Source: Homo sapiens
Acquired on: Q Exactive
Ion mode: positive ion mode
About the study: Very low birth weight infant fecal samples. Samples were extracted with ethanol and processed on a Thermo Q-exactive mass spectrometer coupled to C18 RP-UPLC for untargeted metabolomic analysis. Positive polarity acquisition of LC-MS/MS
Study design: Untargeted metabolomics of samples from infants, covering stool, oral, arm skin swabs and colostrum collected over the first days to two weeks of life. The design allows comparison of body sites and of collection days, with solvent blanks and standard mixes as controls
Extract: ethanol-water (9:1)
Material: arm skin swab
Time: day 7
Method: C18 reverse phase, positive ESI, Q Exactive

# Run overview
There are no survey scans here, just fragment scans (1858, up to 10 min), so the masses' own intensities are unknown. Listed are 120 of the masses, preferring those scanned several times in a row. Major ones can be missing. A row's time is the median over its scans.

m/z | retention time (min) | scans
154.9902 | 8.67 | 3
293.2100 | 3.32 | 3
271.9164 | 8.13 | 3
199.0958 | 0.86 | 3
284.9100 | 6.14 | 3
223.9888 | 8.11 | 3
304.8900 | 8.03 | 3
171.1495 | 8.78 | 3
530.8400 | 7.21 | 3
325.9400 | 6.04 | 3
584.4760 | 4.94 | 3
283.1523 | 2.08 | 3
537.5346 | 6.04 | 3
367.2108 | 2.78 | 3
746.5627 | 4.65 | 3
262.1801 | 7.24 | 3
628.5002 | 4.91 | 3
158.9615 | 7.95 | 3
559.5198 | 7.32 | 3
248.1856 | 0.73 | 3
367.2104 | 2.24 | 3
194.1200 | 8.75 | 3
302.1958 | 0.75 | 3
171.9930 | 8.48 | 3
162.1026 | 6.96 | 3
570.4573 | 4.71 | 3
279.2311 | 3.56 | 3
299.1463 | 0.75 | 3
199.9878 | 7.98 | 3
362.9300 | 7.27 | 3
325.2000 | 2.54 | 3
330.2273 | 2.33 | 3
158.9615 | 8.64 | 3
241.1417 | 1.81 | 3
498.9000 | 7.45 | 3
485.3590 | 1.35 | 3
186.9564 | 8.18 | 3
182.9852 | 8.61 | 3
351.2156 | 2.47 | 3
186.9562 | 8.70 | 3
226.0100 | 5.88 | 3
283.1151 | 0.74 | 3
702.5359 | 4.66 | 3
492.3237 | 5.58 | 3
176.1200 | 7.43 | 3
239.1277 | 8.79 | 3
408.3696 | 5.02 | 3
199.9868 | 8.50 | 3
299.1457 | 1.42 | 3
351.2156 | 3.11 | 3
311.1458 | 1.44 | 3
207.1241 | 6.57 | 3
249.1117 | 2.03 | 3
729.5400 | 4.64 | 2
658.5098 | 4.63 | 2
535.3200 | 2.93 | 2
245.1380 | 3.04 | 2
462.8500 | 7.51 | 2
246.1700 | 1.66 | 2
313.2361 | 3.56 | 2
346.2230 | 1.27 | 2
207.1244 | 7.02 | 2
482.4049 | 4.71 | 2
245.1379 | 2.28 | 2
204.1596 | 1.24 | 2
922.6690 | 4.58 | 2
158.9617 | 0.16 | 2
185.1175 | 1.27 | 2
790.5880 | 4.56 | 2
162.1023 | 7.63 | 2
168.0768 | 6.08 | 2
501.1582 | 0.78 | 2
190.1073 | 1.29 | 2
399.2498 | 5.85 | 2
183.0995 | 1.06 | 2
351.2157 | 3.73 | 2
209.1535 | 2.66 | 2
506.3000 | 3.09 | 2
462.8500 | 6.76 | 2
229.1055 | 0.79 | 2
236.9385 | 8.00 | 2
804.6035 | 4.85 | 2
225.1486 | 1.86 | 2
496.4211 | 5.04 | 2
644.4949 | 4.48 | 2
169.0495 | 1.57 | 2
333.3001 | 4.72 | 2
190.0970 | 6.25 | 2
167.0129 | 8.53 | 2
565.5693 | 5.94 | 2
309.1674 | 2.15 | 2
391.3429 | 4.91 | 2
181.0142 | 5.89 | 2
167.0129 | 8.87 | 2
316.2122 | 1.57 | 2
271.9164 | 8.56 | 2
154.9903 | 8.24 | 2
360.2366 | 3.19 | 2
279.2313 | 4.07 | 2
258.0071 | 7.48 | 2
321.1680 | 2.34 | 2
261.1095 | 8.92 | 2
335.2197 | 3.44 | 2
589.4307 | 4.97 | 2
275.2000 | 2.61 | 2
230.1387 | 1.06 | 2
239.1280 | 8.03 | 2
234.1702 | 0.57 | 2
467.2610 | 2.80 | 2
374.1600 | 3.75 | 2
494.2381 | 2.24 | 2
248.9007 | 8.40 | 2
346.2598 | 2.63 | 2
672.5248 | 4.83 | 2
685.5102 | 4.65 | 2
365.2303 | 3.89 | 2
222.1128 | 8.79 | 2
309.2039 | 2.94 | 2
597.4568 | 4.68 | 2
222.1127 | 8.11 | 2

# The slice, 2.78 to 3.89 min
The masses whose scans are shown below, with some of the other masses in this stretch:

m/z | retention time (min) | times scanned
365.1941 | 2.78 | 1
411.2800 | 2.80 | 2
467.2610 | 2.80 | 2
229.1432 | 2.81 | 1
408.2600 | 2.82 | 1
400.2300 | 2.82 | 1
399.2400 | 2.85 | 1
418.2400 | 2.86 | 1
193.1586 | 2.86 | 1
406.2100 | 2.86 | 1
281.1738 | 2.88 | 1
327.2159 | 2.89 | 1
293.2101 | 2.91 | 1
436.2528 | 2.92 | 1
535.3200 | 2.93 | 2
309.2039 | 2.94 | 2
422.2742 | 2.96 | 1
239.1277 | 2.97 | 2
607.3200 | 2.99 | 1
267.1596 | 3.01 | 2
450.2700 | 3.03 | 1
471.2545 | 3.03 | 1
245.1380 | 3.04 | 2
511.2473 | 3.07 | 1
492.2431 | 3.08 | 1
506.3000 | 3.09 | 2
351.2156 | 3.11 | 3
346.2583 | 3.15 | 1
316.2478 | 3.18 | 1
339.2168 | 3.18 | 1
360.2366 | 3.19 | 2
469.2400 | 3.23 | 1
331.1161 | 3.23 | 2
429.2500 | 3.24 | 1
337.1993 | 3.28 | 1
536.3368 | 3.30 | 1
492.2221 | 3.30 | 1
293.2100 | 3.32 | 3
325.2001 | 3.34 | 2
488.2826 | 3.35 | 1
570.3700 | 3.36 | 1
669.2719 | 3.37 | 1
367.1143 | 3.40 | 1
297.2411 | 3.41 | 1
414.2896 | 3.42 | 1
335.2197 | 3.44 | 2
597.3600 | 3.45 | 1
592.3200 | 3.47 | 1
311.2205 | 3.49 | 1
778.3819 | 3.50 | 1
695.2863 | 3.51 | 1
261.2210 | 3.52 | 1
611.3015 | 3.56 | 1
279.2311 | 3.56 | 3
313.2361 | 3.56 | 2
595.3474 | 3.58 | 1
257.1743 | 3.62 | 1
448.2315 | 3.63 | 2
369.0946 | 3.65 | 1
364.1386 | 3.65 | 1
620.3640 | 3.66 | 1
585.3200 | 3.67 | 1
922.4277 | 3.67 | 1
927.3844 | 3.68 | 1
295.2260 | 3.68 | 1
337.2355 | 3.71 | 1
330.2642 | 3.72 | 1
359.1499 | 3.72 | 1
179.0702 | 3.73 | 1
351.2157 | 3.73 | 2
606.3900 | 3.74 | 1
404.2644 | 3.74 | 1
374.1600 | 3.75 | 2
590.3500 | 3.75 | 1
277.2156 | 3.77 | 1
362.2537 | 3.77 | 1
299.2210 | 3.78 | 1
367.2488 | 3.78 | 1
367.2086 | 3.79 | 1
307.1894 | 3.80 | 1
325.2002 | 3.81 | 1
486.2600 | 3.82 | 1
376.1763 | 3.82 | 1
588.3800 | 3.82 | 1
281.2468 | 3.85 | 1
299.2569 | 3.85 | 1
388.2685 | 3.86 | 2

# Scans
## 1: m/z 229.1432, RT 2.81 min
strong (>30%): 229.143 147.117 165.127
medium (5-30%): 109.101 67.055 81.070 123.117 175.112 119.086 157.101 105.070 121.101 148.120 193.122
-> Tentative: FA 12:2;O2 (C12H20O4, [M+H]+). Only the carbons, unsaturation and extra oxygens of the chain are known. (fatty acid).
Peak assignments:
- 229.143 = C12H21O4+ (precursor)
- 193.122 = C12H17O2+
- 175.112 = C12H15O+
- 165.127 = C11H17O+
- 157.101 = C12H13+
- 147.117 = C11H15+
- 123.117 = C9H15+
- 121.101 = C9H13+
- 119.086 = C9H11+
- 109.101 = C8H13+
- 105.070 = C8H9+
- 81.070 = C6H9+
- 67.055 = C5H7+

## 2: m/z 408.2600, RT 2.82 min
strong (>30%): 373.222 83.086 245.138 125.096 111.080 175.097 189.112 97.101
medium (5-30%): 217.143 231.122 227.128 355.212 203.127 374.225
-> Ion C19H38NO8+, likely [M+NH4]+ of C19H34O8; structure open. (p = 0.99).
Peak assignments:
- 373.222 = C19H33O7+
- 355.212 = C19H31O6+
- 245.138 = C12H21O5+
- 231.122 = C11H19O5+
- 217.143 = C11H21O4+
- 203.127 = C10H19O4+
- 189.112 = C9H17O4+
- 175.097 = C8H15O4+
- 125.096 = C8H13O+
- 111.080 = C7H11O+
- 97.101 = C7H13+
- 83.086 = C6H11+

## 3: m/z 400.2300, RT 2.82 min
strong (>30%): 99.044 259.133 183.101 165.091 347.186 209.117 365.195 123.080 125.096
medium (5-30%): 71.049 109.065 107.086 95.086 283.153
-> Ion C20H34NO7+, likely [M+NH4]+ of C20H30O7; structure open. (p = 0.90).
Peak assignments:
- 365.195 = C20H29O6+
- 347.186 = C20H27O5+
- 283.153 = C15H23O5+
- 209.117 = C12H17O3+
- 183.101 = C10H15O3+
- 165.091 = C10H13O2+
- 125.096 = C8H13O+
- 123.080 = C8H11O+
- 109.065 = C7H9O+
- 107.086 = C8H11+
- 99.044 = C5H7O2+
- 95.086 = C7H11+
- 71.049 = C4H7O+

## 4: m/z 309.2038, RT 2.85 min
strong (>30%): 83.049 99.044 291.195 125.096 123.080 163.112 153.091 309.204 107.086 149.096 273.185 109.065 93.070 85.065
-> Ion formula C18H29O4+; adduct and structure open. (p = 0.99).
Peak assignments:
- 309.204 = C18H29O4+ (precursor)
- 291.195 = C18H27O3+
- 273.185 = C18H25O2+
- 163.112 = C11H15O+
- 153.091 = C9H13O2+
- 149.096 = C10H13O+
- 125.096 = C8H13O+
- 123.080 = C8H11O+
- 109.065 = C7H9O+
- 107.086 = C8H11+
- 99.044 = C5H7O2+
- 93.070 = C7H9+
- 85.065 = C5H9O+
- 83.049 = C5H7O+

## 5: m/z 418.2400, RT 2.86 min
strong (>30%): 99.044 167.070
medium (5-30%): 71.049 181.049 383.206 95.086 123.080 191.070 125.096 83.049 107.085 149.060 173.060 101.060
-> Ion C20H36NO8+, likely [M+NH4]+ of C20H32O8; structure open. (p = 0.91).
Peak assignments:
- 383.206 = C20H31O7+
- 191.070 = C11H11O3+
- 181.049 = C9H9O4+
- 173.060 = C11H9O2+
- 167.070 = C9H11O3+
- 149.060 = C9H9O2+
- 125.096 = C8H13O+
- 123.080 = C8H11O+
- 107.085 = C8H11+
- 101.060 = C5H9O2+
- 99.044 = C5H7O2+
- 95.086 = C7H11+
- 83.049 = C5H7O+
- 71.049 = C4H7O+

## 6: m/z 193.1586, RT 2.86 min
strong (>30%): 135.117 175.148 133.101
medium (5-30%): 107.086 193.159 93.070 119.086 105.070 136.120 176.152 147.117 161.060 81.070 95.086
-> Ion formula C13H21O+; adduct and structure open. (p = 1.00).
Peak assignments:
- 193.159 = C13H21O+ (precursor)
- 175.148 = C13H19+
- 147.117 = C11H15+
- 135.117 = C10H15+
- 133.101 = C10H13+
- 119.086 = C9H11+
- 107.086 = C8H11+
- 105.070 = C8H9+
- 95.086 = C7H11+
- 93.070 = C7H9+
- 81.070 = C6H9+

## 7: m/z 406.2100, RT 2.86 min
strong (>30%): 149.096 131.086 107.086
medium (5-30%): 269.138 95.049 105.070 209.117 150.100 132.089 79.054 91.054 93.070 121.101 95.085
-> Ion C18H32NO9+, likely [M+NH4]+ of C18H28O9; structure open. (p = 0.99).
Peak assignments:
- 269.138 = C14H21O5+
- 209.117 = C12H17O3+
- 149.096 = C10H13O+
- 131.086 = C10H11+
- 121.101 = C9H13+
- 107.086 = C8H11+
- 105.070 = C8H9+
- 95.085 = C7H11+
- 95.049 = C6H7O+
- 93.070 = C7H9+
- 91.054 = C7H7+
- 79.054 = C6H7+

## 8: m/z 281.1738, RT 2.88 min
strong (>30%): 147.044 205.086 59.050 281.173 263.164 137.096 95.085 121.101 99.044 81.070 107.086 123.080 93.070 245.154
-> Ion formula C16H25O4+; adduct and structure open. (p = 0.93).
Peak assignments:
- 281.173 = C16H25O4+ (precursor)
- 263.164 = C16H23O3+
- 245.154 = C16H21O2+
- 147.044 = C9H7O2+
- 137.096 = C9H13O+
- 123.080 = C8H11O+
- 121.101 = C9H13+
- 107.086 = C8H11+
- 99.044 = C5H7O2+
- 95.085 = C7H11+
- 93.070 = C7H9+
- 81.070 = C6H9+
- 59.050 = C3H7O+

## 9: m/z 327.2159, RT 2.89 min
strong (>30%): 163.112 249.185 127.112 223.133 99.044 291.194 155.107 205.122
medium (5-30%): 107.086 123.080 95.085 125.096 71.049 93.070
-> Ion formula C18H31O5+; adduct and structure open. (p = 0.96).
Peak assignments:
- 291.194 = C18H27O3+
- 249.185 = C16H25O2+
- 223.133 = C13H19O3+
- 163.112 = C11H15O+
- 155.107 = C9H15O2+
- 127.112 = C8H15O+
- 125.096 = C8H13O+
- 123.080 = C8H11O+
- 107.086 = C8H11+
- 99.044 = C5H7O2+
- 95.085 = C7H11+
- 93.070 = C7H9+
- 71.049 = C4H7O+

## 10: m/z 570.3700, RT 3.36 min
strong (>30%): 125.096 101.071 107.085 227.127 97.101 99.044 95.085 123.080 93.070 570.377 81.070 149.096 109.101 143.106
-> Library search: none. No formula scored well. Low-mass fragments fit 109.101 C8H13+, 107.085 C8H11+, 101.071 C4H9N2O+, 97.101 C7H13+, 95.085 C7H11+, 93.070 C7H9+, 81.070 C6H9+.

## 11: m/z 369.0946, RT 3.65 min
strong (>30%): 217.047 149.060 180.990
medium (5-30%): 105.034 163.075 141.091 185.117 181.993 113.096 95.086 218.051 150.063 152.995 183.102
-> Ion C18H18NaO7+, likely [M+Na]+ of C18H18O7; structure open. This ion alone may not settle the call. (p = 0.93).
Peak assignments:
- 217.047 = C10H10NaO4+
- 183.102 = C10H15O3+
- 163.075 = C10H11O2+
- 149.060 = C9H9O2+
- 141.091 = C8H13O2+
- 113.096 = C7H13O+
- 105.034 = C7H5O+
- 95.086 = C7H11+

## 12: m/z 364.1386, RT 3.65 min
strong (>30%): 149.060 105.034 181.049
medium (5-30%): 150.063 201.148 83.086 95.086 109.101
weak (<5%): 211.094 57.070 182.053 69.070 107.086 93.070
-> Comes out with scan 11, and the two masses fit one molecule, C18H18O7, as [M+Na]+ there and [M+NH4]+ here. So this ion is probably C18H22NO7+.
Peak assignments:
- 181.049 = C9H9O4+
- 149.060 = C9H9O2+
- 109.101 = C8H13+
- 105.034 = C7H5O+
- 95.086 = C7H11+
- 83.086 = C6H11+
- 69.070 = C5H9+
- 57.070 = C4H9+

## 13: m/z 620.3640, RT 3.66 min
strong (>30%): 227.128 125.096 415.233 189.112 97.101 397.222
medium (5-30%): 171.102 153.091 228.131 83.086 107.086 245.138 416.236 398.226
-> Ion formula probably C30H54NO12+.
Peak assignments:
- 415.233 = C21H35O8+
- 397.222 = C21H33O7+
- 245.138 = C12H21O5+
- 227.128 = C12H19O4+
- 189.112 = C9H17O4+
- 171.102 = C9H15O3+
- 153.091 = C9H13O2+
- 125.096 = C8H13O+
- 107.086 = C8H11+
- 97.101 = C7H13+
- 83.086 = C6H11+

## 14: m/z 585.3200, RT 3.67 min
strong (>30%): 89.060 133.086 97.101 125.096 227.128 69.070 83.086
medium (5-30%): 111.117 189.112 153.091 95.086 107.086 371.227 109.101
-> Ion formula probably C26H45N6O9+. The call may need more than this one scan. (p = 0.53).
Peak assignments:
- 189.112 = C9H17O4+
- 153.091 = C9H13O2+
- 133.086 = C6H13O3+
- 125.096 = C8H13O+
- 111.117 = C8H15+
- 109.101 = C8H13+
- 107.086 = C8H11+
- 97.101 = C7H13+
- 95.086 = C7H11+
- 89.060 = C4H9O2+
- 83.086 = C6H11+
- 69.070 = C5H9+

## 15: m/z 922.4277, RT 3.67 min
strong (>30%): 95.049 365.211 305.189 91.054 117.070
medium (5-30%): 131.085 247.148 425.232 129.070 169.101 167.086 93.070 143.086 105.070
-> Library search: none. No formula scored well. Low-mass fragments fit 169.101 C13H13+, 143.086 C11H11+, 131.085 C10H11+, 129.070 C10H9+, 117.070 C9H9+, 105.070 C8H9+, 93.070 C7H9+, 91.054 C7H7+.

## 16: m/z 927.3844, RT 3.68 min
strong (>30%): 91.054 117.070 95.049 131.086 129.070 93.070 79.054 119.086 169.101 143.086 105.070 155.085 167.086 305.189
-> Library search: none. No formula scored well. Low-mass fragments fit 169.101 C13H13+, 155.085 C12H11+, 143.086 C11H11+, 131.086 C10H11+, 129.070 C10H9+, 119.086 C9H11+, 117.070 C9H9+, 105.070 C8H9+, 93.070 C7H9+, 91.054 C7H7+, 79.054 C6H7+.

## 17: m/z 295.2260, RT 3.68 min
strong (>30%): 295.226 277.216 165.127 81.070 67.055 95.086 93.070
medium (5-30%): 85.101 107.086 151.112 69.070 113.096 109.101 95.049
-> Ion formula C18H31O3+; adduct and structure open. (p = 1.00).
Peak assignments:
- 295.226 = C18H31O3+ (precursor)
- 277.216 = C18H29O2+
- 165.127 = C11H17O+
- 151.112 = C10H15O+
- 113.096 = C7H13O+
- 109.101 = C8H13+
- 107.086 = C8H11+
- 95.086 = C7H11+
- 95.049 = C6H7O+
- 93.070 = C7H9+
- 85.101 = C6H13+
- 81.070 = C6H9+
- 69.070 = C5H9+
- 67.055 = C5H7+

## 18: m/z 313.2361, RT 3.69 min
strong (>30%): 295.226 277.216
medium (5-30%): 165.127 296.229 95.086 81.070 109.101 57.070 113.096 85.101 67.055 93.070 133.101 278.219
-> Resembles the [M+H-H2O]+ spectrum of FA 18:2;O3 (m/z 311.2217); the precursor differs by +H2. Ion formula C18H33O4+. The scaffold is a hypothesis.
Peak assignments:
- 295.226 = C18H31O3+
- 277.216 = C18H29O2+
- 165.127 = C11H17O+
- 133.101 = C10H13+
- 113.096 = C7H13O+
- 109.101 = C8H13+
- 95.086 = C7H11+
- 93.070 = C7H9+
- 85.101 = C6H13+
- 81.070 = C6H9+
- 67.055 = C5H7+
- 57.070 = C4H9+

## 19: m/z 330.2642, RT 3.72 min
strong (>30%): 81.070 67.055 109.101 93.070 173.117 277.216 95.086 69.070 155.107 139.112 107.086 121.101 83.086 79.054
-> Ion C18H36NO4+, likely [M+NH4]+ of C18H32O4; structure open. (p = 0.99).
Peak assignments:
- 277.216 = C18H29O2+
- 173.117 = C9H17O3+
- 155.107 = C9H15O2+
- 139.112 = C9H15O+
- 121.101 = C9H13+
- 109.101 = C8H13+
- 107.086 = C8H11+
- 95.086 = C7H11+
- 93.070 = C7H9+
- 83.086 = C6H11+
- 81.070 = C6H9+
- 79.054 = C6H7+
- 69.070 = C5H9+
- 67.055 = C5H7+

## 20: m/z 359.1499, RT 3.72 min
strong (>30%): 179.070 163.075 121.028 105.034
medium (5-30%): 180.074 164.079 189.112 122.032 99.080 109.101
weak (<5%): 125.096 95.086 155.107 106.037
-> Ion C20H23O6+, likely [M+H]+ of C20H22O6; structure open. (p = 0.99). Likely class: Benzene and substituted derivatives.
Peak assignments:
- 189.112 = C9H17O4+
- 179.070 = C10H11O3+
- 163.075 = C10H11O2+
- 155.107 = C9H15O2+
- 125.096 = C8H13O+
- 121.028 = C7H5O2+
- 109.101 = C8H13+
- 105.034 = C7H5O+
- 99.080 = C6H11O+
- 95.086 = C7H11+

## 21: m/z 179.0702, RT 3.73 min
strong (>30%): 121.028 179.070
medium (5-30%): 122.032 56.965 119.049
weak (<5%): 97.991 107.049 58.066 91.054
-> Ion formula C10H11O3+; adduct and structure open. (p = 1.00).
Peak assignments:
- 179.070 = C10H11O3+ (precursor)
- 121.028 = C7H5O2+
- 119.049 = C8H7O+

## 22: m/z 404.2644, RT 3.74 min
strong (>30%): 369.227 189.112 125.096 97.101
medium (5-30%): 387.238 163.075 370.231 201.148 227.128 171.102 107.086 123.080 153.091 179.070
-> Ion C20H38NO7+, likely [M+NH4]+ of C20H34O7; structure open. (p = 0.95).
Peak assignments:
- 387.238 = C20H35O7+
- 369.227 = C20H33O6+
- 227.128 = C12H19O4+
- 201.148 = C11H21O3+
- 189.112 = C9H17O4+
- 179.070 = C10H11O3+
- 171.102 = C9H15O3+
- 163.075 = C10H11O2+
- 153.091 = C9H13O2+
- 125.096 = C8H13O+
- 123.080 = C8H11O+
- 107.086 = C8H11+
- 97.101 = C7H13+

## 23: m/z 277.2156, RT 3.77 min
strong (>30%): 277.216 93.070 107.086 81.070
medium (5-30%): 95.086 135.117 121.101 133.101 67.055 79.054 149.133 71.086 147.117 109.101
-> Elutes with scan 19, and together they fit one molecule, C18H32O4, as [M+NH4]+ there and [M+H-2H2O]+ here. So this ion is probably C18H29O2+.
Peak assignments:
- 277.216 = C18H29O2+ (precursor)
- 149.133 = C11H17+
- 147.117 = C11H15+
- 135.117 = C10H15+
- 133.101 = C10H13+
- 121.101 = C9H13+
- 109.101 = C8H13+
- 107.086 = C8H11+
- 95.086 = C7H11+
- 93.070 = C7H9+
- 81.070 = C6H9+
- 79.054 = C6H7+
- 71.086 = C5H11+
- 67.055 = C5H7+

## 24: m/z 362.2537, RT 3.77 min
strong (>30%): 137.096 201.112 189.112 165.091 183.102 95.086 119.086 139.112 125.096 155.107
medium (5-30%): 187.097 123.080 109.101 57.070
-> Ion C18H36NO6+, likely [M+NH4]+ of C18H32O6; structure open. (p = 0.99). Likely class: Fatty Acyls.
Peak assignments:
- 201.112 = C10H17O4+
- 189.112 = C9H17O4+
- 187.097 = C9H15O4+
- 183.102 = C10H15O3+
- 165.091 = C10H13O2+
- 155.107 = C9H15O2+
- 139.112 = C9H15O+
- 137.096 = C9H13O+
- 125.096 = C8H13O+
- 123.080 = C8H11O+
- 119.086 = C9H11+
- 109.101 = C8H13+
- 95.086 = C7H11+
- 57.070 = C4H9+

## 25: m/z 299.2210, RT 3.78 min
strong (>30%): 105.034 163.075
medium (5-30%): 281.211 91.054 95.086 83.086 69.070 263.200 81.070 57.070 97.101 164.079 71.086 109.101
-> Ion C17H31O4+, likely [M+H]+ of C17H30O4; structure open. (p = 0.86).
Peak assignments:
- 281.211 = C17H29O3+
- 263.200 = C17H27O2+
- 163.075 = C10H11O2+
- 109.101 = C8H13+
- 105.034 = C7H5O+
- 97.101 = C7H13+
- 95.086 = C7H11+
- 91.054 = C7H7+
- 83.086 = C6H11+
- 81.070 = C6H9+
- 71.086 = C5H11+
- 69.070 = C5H9+
- 57.070 = C4H9+

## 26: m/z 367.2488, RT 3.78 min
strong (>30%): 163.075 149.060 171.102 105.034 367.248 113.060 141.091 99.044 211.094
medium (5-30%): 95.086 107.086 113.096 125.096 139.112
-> Ion formula probably C21H35O5+. (p = 0.78).
Peak assignments:
- 367.248 = C21H35O5+ (precursor)
- 171.102 = C9H15O3+
- 163.075 = C10H11O2+
- 149.060 = C9H9O2+
- 141.091 = C8H13O2+
- 139.112 = C9H15O+
- 125.096 = C8H13O+
- 113.096 = C7H13O+
- 113.060 = C6H9O2+
- 107.086 = C8H11+
- 105.034 = C7H5O+
- 99.044 = C5H7O2+
- 95.086 = C7H11+

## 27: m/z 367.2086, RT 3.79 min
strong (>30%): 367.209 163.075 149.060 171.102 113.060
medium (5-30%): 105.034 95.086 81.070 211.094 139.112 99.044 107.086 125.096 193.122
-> Comes out with scan 24, and together they fit one molecule, C18H32O6, as [M+NH4]+ there and [M+Na]+ here. So this ion is probably C18H32NaO6+.
Peak assignments:
- 367.209 = C18H32NaO6+ (precursor)
- 211.094 = C9H16NaO4+
- 193.122 = C12H17O2+
- 171.102 = C9H15O3+
- 163.075 = C10H11O2+
- 149.060 = C9H9O2+
- 139.112 = C9H15O+
- 125.096 = C8H13O+
- 113.060 = C6H9O2+
- 107.086 = C8H11+
- 105.034 = C7H5O+
- 99.044 = C5H7O2+
- 95.086 = C7H11+
- 81.070 = C6H9+

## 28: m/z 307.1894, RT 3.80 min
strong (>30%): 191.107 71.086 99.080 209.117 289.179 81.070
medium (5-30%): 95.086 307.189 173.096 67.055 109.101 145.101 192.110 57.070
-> Ion formula C18H27O4+; adduct and structure open. (p = 1.00).
Peak assignments:
- 307.189 = C18H27O4+ (precursor)
- 289.179 = C18H25O3+
- 209.117 = C12H17O3+
- 191.107 = C12H15O2+
- 173.096 = C12H13O+
- 145.101 = C11H13+
- 109.101 = C8H13+
- 99.080 = C6H11O+
- 95.086 = C7H11+
- 81.070 = C6H9+
- 71.086 = C5H11+
- 67.055 = C5H7+
- 57.070 = C4H9+

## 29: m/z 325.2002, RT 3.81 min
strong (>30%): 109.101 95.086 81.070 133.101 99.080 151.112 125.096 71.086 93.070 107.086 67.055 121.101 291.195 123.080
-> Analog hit: FA 18:3;O2 | [M+H-H2O]+ | delta +31.9898 | +O2. That gives C18H29O5+. The formula is firmer than the structure.
Peak assignments:
- 151.112 = C10H15O+
- 133.101 = C10H13+
- 125.096 = C8H13O+
- 123.080 = C8H11O+
- 121.101 = C9H13+
- 109.101 = C8H13+
- 107.086 = C8H11+
- 95.086 = C7H11+
- 93.070 = C7H9+
- 81.070 = C6H9+
- 67.055 = C5H7+

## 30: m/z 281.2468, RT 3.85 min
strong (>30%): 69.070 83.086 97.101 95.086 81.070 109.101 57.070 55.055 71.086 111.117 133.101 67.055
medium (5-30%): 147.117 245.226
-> Ion formula C18H33O2+; adduct and structure open. (p = 1.00). Likely class: Fatty Acyls.
Peak assignments:
- 245.226 = C18H29+
- 147.117 = C11H15+
- 133.101 = C10H13+
- 111.117 = C8H15+
- 109.101 = C8H13+
- 97.101 = C7H13+
- 95.086 = C7H11+
- 83.086 = C6H11+
- 81.070 = C6H9+
- 71.086 = C5H11+
- 69.070 = C5H9+
- 67.055 = C5H7+
- 57.070 = C4H9+
- 55.055 = C4H7+

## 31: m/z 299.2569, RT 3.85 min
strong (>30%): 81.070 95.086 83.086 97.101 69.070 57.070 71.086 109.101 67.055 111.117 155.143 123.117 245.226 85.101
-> Ion C18H35O3+, likely [M+H]+ of C18H34O3; structure open. (p = 0.84). Likely class: Fatty Acyls.
Peak assignments:
- 245.226 = C18H29+
- 155.143 = C10H19O+
- 123.117 = C9H15+
- 111.117 = C8H15+
- 109.101 = C8H13+
- 97.101 = C7H13+
- 95.086 = C7H11+
- 85.101 = C6H13+
- 83.086 = C6H11+
- 81.070 = C6H9+
- 71.086 = C5H11+
- 69.070 = C5H9+
- 67.055 = C5H7+
- 57.070 = C4H9+
Ranked candidates for C18H34O3 [M+H]+:
- 0.46 9-Oxooctadecanoic acid, CCCCCCCCCC(=O)CCCCCCCC(=O)O
- 0.05 10-Oxooctadecanoic acid, CCCCCCCCC(=O)CCCCCCCCC(=O)O
- 0.04 FA 18:1+1O, CCCCCCCCC1OC1CCCCCCCC(=O)O
- 0.45 other

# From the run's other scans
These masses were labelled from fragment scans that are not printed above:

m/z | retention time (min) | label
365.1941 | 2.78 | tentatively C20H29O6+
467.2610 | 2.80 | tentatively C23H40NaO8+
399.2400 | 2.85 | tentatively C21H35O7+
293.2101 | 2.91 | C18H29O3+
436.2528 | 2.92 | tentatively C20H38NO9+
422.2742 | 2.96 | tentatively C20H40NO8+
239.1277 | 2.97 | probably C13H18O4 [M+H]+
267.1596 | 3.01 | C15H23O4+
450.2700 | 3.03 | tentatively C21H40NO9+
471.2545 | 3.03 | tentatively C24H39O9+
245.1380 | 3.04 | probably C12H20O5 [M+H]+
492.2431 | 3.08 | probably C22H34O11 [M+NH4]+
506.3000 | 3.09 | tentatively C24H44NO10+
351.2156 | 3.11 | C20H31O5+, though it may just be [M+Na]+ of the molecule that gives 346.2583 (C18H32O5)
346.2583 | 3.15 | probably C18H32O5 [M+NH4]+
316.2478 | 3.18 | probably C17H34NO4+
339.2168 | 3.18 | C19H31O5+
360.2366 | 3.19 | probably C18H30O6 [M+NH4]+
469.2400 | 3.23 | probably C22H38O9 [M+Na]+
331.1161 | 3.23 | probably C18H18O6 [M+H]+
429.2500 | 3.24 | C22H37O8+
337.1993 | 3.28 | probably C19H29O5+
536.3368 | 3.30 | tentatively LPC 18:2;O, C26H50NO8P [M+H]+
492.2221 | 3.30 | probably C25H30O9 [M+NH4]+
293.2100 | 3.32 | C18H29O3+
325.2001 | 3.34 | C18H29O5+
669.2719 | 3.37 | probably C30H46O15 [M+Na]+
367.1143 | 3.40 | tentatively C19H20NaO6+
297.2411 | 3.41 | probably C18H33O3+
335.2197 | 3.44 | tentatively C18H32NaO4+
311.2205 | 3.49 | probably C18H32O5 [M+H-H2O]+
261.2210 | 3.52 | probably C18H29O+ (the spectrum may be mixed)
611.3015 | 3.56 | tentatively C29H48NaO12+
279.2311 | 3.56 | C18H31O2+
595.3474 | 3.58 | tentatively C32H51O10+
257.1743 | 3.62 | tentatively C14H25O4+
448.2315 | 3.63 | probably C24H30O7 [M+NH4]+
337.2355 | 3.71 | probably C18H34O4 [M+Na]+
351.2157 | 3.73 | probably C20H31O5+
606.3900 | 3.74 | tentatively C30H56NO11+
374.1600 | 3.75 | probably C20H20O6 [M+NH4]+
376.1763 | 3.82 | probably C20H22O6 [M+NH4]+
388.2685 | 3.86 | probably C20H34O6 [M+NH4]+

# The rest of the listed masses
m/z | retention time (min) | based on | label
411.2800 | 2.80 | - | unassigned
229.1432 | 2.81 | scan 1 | tentatively FA 12:2;O2 or an isomer, C12H20O4 [M+H]+
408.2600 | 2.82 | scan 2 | probably C19H34O8 [M+NH4]+
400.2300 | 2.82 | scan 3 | probably C20H30O7 [M+NH4]+
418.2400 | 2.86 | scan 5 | probably C20H32O8 [M+NH4]+
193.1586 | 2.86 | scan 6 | C13H21O+
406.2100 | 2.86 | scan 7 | probably C18H28O9 [M+NH4]+
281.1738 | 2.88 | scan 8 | C16H25O4+
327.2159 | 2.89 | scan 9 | C18H31O5+
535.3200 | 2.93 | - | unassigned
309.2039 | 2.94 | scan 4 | C18H29O4+
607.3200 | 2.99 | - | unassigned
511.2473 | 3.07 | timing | probably [2M+Na]+ of the molecule that gives 245.1380 (C12H20O5)
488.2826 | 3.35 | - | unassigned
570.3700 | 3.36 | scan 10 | unassigned
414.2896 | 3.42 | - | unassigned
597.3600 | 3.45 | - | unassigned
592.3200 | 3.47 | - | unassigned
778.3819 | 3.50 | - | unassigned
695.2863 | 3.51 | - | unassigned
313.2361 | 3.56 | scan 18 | C18H33O4+
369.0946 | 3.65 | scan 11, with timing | probably [M+Na]+ of the molecule that gives 364.1386 (C18H18O7)
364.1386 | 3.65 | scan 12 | probably C18H18O7 [M+NH4]+
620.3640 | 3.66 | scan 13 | tentatively C30H54NO12+
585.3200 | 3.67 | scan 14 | tentatively C26H45N6O9+
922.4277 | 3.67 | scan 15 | unassigned
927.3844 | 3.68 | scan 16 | unassigned
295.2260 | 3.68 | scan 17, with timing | probably [M+H-H2O]+ of the molecule that gives 330.2642 (C18H32O4)
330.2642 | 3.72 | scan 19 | probably C18H32O4 [M+NH4]+
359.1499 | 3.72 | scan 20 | probably C20H22O6 [M+H]+
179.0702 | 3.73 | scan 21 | C10H11O3+
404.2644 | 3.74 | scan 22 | probably C20H34O7 [M+NH4]+
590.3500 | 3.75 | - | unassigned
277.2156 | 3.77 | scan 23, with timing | probably [M+H-2H2O]+ of the molecule that gives 330.2642 (C18H32O4)
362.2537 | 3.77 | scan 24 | probably C18H32O6 [M+NH4]+
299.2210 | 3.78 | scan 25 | probably C17H30O4 [M+H]+
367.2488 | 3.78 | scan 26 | tentatively C21H35O5+
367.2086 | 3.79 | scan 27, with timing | probably [M+Na]+ of the molecule that gives 362.2537 (C18H32O6)
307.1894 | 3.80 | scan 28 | C18H27O4+
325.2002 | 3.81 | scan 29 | C18H29O5+
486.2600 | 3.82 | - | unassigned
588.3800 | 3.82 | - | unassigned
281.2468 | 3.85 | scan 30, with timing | probably [M+H-H2O]+ of the molecule that gives 299.2569 (C18H34O3)
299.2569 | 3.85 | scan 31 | probably C18H34O3 [M+H]+

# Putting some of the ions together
- At 3.04 min, 2 masses probably come from one molecule, C12H20O5: 245.1380 [M+H]+ and 511.2473 [2M+Na]+.
- At 3.65 min, 2 masses probably come from one molecule, C18H18O7: 364.1386 [M+NH4]+ and 369.0946 [M+Na]+.
- At 3.72 min, 3 masses probably come from one molecule, C18H32O4: 330.2642 [M+NH4]+, 295.2260 [M+H-H2O]+ and 277.2156 [M+H-2H2O]+.
- At 3.77 min, 2 masses probably come from one molecule, C18H32O6: 362.2537 [M+NH4]+ and 367.2086 [M+Na]+.
- At 3.85 min, 2 masses probably come from one molecule, C18H34O3: 299.2569 [M+H]+ and 281.2468 [M+H-H2O]+.